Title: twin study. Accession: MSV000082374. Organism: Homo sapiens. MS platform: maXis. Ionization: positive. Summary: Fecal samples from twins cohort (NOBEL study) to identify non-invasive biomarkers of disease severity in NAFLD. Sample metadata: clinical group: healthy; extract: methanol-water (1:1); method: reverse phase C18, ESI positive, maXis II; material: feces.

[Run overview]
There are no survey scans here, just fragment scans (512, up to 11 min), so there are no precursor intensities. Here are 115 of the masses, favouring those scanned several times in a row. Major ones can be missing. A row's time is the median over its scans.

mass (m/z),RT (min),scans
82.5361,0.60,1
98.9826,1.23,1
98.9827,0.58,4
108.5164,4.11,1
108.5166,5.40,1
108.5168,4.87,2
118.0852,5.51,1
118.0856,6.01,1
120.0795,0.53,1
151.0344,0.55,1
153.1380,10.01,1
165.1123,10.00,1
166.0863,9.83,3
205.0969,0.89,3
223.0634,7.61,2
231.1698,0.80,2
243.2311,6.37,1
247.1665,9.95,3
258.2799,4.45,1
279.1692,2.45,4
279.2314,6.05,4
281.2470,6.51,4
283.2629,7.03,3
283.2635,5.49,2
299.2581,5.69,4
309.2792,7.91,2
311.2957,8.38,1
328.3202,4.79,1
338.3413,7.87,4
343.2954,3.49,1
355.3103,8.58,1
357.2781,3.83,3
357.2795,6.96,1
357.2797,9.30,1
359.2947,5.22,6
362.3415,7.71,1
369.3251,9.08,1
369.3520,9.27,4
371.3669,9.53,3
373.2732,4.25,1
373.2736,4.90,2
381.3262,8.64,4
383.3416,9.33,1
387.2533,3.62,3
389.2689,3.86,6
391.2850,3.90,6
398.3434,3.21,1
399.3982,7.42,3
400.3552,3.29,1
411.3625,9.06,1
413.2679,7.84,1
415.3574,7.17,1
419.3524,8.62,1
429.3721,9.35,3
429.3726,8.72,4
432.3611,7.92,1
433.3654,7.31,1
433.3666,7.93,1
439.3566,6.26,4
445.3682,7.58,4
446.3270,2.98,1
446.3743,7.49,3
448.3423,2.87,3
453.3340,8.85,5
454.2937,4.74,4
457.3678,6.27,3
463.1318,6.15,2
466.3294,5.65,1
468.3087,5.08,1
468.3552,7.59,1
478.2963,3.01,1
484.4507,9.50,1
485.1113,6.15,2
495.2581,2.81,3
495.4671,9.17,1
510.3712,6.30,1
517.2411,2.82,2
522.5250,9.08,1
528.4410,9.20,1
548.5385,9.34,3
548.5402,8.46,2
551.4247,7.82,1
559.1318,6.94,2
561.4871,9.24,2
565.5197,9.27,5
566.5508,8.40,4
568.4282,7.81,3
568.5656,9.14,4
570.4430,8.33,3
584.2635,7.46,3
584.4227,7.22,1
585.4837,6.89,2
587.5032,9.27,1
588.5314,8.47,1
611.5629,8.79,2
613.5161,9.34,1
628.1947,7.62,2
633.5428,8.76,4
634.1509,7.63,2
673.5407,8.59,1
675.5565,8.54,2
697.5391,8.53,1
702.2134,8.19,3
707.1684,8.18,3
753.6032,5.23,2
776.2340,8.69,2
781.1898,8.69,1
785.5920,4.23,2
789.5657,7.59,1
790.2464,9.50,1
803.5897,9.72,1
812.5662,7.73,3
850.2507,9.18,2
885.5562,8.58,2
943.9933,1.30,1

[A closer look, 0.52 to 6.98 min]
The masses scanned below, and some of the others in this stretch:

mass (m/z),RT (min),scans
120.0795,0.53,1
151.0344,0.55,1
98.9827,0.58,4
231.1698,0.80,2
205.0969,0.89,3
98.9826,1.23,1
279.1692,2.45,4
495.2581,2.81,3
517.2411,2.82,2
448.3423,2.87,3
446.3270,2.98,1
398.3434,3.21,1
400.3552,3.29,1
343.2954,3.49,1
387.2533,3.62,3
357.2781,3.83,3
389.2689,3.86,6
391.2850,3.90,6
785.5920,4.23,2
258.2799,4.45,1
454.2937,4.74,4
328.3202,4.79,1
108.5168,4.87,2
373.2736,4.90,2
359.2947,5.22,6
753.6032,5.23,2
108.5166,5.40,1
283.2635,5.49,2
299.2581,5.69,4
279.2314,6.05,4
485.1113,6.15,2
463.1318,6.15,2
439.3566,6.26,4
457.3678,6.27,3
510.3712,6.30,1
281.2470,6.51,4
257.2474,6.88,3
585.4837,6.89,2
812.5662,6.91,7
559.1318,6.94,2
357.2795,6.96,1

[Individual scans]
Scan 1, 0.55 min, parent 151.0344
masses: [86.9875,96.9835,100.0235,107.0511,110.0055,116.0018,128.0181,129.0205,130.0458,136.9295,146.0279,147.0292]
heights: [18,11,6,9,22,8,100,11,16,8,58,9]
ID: Likely magnesium adduct ion: MgC5H7N2O2+. Confidence 0.56.

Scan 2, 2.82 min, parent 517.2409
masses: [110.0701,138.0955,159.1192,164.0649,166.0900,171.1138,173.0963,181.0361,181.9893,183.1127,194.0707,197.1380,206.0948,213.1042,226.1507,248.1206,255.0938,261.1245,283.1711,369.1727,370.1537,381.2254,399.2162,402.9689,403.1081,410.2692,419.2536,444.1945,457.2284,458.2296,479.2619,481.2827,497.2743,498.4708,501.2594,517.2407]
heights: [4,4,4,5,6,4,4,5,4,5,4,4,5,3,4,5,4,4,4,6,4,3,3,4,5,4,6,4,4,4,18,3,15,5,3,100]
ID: Tentative composition C26H38NaO9+. This ion alone may not settle the call.

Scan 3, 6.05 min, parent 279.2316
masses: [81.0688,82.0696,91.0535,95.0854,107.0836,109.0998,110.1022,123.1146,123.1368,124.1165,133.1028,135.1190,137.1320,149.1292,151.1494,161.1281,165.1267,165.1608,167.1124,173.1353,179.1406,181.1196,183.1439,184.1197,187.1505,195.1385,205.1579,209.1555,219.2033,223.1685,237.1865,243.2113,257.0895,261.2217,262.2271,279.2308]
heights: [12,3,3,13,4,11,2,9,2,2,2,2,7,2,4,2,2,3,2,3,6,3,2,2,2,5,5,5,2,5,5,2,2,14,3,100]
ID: Mass differences fit C4H8 to 223.1685. Fragment formulas: 261.2217 C18H29O+, 95.0854 C7H11+. Tentatively the lipid FA 18:3 (C18H30O2, [M+H]+).

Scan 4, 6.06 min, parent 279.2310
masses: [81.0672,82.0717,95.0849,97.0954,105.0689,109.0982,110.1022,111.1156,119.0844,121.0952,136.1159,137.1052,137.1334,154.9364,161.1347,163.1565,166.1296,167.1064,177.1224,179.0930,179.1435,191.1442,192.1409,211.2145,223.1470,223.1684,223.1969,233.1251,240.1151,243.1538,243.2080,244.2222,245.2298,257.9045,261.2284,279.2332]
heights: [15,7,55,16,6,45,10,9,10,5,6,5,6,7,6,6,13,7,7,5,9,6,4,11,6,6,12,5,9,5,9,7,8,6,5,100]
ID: Mass differences fit C4H8 to 223.1684. Fragments with one fitting formula: 119.0844 C9H11+, 111.1156 C8H15+, 105.0689 C8H9+, 95.0849 C7H11+. No formula scored well. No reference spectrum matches.

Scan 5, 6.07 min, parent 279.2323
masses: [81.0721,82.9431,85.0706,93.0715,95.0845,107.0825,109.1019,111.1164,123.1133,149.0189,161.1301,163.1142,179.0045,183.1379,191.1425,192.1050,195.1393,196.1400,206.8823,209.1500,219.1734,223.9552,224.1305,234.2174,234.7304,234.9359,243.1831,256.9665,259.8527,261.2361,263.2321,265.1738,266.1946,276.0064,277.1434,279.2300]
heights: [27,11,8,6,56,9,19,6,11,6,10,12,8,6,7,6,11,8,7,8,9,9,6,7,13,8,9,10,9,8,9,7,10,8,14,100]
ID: Assigned ions: 219.1734 C15H23O+, 191.1425 C13H19O+, 183.1379 C11H19O2+, 111.1164 C8H15+, 95.0845 C7H11+. Tentative composition C18H31O2+.

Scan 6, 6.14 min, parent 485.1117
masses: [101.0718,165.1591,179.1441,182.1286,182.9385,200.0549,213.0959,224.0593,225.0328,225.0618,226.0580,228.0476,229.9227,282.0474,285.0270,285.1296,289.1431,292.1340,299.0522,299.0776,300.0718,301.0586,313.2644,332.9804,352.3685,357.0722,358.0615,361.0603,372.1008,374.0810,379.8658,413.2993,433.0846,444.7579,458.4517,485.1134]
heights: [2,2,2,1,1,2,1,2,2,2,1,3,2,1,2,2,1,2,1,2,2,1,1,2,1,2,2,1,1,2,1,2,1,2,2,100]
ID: Tentative composition C23H21F3N2NaO3S+. This ion alone may not settle the call. Confidence 0.83.

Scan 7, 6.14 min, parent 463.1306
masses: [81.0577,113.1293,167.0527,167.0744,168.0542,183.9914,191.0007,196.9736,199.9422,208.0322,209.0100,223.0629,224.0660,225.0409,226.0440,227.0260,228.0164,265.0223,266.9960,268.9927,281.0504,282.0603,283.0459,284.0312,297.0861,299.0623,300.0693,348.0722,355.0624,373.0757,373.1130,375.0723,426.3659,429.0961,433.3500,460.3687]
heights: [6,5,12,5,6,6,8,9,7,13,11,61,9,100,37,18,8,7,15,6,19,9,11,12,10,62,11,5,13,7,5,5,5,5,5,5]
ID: No formula scored well. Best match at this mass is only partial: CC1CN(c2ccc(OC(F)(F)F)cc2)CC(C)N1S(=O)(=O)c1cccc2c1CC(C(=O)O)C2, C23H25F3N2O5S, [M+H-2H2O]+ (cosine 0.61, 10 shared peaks).

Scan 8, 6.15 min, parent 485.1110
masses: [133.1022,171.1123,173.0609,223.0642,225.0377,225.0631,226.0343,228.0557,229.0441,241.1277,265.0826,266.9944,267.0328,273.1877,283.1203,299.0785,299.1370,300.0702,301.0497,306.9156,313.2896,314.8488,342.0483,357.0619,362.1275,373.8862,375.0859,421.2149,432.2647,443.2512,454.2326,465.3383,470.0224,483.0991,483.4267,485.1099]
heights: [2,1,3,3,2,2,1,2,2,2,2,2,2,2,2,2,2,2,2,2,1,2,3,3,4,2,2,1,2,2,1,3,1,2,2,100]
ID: Tentative composition C23H21F3N2NaO3S+. This ion alone may not settle the call. Confidence 0.83.

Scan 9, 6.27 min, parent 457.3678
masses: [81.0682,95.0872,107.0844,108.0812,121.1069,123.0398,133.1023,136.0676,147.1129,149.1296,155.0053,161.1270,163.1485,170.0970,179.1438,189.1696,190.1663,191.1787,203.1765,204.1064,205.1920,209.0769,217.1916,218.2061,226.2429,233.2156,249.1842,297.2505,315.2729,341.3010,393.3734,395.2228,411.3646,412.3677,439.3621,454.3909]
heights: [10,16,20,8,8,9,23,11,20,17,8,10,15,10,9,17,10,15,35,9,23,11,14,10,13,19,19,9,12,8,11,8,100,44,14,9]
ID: Assigned ions: 249.1842 C16H25O2+, 191.1787 C14H23+, 163.1485 C12H19+, 107.0844 C8H11+. The ion is C30H49O3+.

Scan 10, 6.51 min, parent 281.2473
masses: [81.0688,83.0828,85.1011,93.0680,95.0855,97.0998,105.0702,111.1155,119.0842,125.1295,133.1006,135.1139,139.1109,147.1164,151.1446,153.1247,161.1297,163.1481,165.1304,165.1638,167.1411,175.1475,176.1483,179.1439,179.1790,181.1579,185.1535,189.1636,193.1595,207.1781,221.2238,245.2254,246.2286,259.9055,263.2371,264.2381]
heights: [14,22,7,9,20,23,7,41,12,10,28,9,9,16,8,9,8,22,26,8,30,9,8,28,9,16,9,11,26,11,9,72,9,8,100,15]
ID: Mass differences fit H2O to 263.2371, 2 H2O to 245.2254. Assigned product ions: 263.2371 C18H31O+, 245.2254 C18H29+, 163.1481 C12H19+, 133.1006 C10H13+, 111.1155 C8H15+, 97.0998 C7H13+. Ion C18H33O2+, likely [M+H]+ of C18H32O2; structure open. Confidence 0.81.

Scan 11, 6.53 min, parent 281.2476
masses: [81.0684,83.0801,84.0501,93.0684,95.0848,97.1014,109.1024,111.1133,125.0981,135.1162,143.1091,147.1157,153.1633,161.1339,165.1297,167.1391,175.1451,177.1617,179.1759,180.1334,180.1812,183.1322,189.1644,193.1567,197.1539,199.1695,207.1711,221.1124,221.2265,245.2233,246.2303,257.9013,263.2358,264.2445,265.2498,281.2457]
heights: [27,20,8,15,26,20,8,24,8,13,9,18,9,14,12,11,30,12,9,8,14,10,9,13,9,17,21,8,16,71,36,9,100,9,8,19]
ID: Mass differences fit H2O to 263.2358, C2H4O2 to 221.2265. Fragments: 263.2358 C18H31O+, 221.2265 C16H29+, 199.1695 C12H23O2+, 147.1157 C11H15+, 97.1014 C7H13+, 95.0848 C7H11+. The ion is C18H33O2+.

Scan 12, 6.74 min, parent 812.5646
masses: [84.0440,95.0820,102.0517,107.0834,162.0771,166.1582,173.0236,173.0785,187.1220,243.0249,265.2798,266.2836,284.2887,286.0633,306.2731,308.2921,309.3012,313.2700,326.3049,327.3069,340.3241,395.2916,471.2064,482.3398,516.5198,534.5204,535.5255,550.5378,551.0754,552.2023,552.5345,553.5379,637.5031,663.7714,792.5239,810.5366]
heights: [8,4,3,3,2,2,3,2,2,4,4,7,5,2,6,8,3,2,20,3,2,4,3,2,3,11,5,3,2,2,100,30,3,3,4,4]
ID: Assigned ions: 552.5345 C35H70NO3+, 534.5204 C35H68NO2+, 326.3049 C20H40NO2+, 308.2921 C20H38NO+. Ion C41H83NO12P+, likely [M+H]+ of C41H82NO12P; structure open. Confidence 0.78.

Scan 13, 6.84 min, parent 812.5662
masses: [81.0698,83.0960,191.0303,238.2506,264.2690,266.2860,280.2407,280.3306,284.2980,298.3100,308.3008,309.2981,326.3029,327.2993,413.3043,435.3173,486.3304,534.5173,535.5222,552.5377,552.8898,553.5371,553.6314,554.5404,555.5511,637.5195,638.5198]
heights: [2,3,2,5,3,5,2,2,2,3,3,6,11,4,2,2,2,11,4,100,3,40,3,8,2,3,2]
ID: Fragment formulas: 326.3029 C20H40NO2+, 238.2506 C16H32N+. Ion C41H83NO12P+, likely [M+H]+ of C41H82NO12P; structure open. Confidence 0.80.

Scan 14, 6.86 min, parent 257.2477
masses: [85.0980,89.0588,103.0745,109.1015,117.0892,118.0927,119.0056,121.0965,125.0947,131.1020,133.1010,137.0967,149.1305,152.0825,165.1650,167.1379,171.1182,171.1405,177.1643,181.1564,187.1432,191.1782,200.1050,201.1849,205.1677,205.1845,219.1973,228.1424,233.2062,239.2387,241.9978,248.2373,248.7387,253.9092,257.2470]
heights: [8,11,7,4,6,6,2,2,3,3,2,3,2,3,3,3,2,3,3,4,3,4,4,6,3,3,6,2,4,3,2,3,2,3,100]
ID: Mass differences fit C4H8 to 201.1849. Assigned product ions: 201.1849 C12H25O2+, 191.1782 C14H23+, 109.1015 C8H13+, 103.0745 C5H11O2+. The ion is C16H33O2+.

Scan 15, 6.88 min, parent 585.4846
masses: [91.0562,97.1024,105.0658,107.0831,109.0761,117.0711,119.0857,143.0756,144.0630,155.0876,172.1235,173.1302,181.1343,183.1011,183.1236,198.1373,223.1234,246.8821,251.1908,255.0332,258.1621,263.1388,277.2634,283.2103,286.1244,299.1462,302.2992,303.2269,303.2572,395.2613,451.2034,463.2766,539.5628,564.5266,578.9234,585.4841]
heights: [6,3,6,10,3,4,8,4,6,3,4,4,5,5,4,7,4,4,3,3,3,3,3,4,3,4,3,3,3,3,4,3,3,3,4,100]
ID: Fragments with one fitting formula: 119.0857 C9H11+, 109.0761 C6H9N2+. No formula scored well. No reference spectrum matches.

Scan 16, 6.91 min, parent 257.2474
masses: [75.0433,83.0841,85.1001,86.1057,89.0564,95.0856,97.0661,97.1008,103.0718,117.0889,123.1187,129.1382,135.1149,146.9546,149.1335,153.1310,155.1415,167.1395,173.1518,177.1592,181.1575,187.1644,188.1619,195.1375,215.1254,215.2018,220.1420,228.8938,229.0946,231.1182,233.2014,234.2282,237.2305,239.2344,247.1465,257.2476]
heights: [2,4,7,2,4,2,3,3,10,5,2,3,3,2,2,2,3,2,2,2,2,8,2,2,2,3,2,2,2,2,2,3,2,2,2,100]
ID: Tentative composition C16H33O2+. This scan alone may not settle the call.

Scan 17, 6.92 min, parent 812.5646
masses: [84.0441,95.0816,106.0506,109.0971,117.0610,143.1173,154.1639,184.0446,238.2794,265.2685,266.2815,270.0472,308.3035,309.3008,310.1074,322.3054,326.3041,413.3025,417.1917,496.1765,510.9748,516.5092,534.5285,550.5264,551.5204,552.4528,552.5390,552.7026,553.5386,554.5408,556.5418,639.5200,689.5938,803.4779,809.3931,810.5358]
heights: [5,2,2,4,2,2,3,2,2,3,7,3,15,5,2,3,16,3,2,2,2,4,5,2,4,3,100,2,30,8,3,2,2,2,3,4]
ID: Assigned ions: 516.5092 C35H66NO+, 326.3041 C20H40NO2+, 84.0441 C4H6NO+. Ion C41H83NO12P+, likely [M+H]+ of C41H82NO12P; structure open. Confidence 0.78.

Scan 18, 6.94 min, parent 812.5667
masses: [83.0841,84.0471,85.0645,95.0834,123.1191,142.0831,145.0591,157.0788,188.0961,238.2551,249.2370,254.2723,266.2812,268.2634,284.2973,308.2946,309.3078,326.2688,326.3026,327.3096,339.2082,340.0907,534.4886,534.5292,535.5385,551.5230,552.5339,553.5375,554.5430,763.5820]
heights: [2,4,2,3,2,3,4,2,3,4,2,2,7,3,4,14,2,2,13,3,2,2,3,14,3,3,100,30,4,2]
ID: Assigned product ions: 552.5339 C35H70NO3+, 326.3026 C20H40NO2+, 308.2946 C20H38NO+. Ion C41H83NO12P+, likely [M+H]+ of C41H82NO12P; structure open. Confidence 0.80.

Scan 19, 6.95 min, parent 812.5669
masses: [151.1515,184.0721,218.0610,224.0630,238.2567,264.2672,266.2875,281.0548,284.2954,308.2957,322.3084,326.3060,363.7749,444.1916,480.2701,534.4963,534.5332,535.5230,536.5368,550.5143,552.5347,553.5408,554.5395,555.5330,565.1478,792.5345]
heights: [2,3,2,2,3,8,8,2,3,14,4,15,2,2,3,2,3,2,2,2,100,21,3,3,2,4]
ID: Fragments: 552.5347 C35H70NO3+, 326.3060 C20H40NO2+, 322.3084 C21H40NO+, 264.2672 C18H34N+. Ion C41H83NO12P+, likely [M+H]+ of C41H82NO12P; structure open. Confidence 0.80.

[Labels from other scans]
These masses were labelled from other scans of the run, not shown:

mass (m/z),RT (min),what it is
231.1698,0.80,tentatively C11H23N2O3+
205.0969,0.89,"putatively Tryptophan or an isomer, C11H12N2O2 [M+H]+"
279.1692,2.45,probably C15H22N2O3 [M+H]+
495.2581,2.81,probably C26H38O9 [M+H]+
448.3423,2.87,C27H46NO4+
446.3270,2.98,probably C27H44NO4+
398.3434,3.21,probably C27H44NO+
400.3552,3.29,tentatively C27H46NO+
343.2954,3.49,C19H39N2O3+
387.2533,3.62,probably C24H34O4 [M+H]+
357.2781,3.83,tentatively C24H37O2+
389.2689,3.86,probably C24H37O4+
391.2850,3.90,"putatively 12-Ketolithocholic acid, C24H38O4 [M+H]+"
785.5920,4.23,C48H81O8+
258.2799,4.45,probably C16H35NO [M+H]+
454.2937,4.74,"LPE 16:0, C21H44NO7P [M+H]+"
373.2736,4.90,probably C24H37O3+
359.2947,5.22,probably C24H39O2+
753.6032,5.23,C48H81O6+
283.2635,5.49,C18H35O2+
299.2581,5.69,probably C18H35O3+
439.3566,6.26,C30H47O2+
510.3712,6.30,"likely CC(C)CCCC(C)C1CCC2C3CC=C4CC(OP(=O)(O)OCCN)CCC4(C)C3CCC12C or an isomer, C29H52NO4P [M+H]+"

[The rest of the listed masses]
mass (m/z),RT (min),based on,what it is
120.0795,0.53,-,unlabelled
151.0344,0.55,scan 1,probably a magnesium adduct ion
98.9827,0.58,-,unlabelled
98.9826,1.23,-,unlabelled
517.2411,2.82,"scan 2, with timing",probably [M+Na]+ of the molecule that gives 495.2581 (C26H38O9)
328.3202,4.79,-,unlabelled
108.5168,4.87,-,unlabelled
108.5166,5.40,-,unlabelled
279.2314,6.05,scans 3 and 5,"tentatively FA 18:3, C18H30O2 [M+H]+"
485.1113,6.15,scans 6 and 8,tentatively C23H21F3N2NaO3S+
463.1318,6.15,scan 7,unlabelled
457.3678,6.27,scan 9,probably C30H49O3+
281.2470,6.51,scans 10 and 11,probably C18H32O2 [M+H]+
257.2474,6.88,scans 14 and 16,probably C16H33O2+
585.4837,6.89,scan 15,unlabelled
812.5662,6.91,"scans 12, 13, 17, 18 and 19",probably C41H82NO12P [M+H]+
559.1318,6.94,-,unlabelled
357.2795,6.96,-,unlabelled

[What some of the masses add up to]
- At 2.81 min, 2 masses probably come from one molecule, C26H38O9: 495.2581 [M+H]+ and 517.2411 [M+Na]+.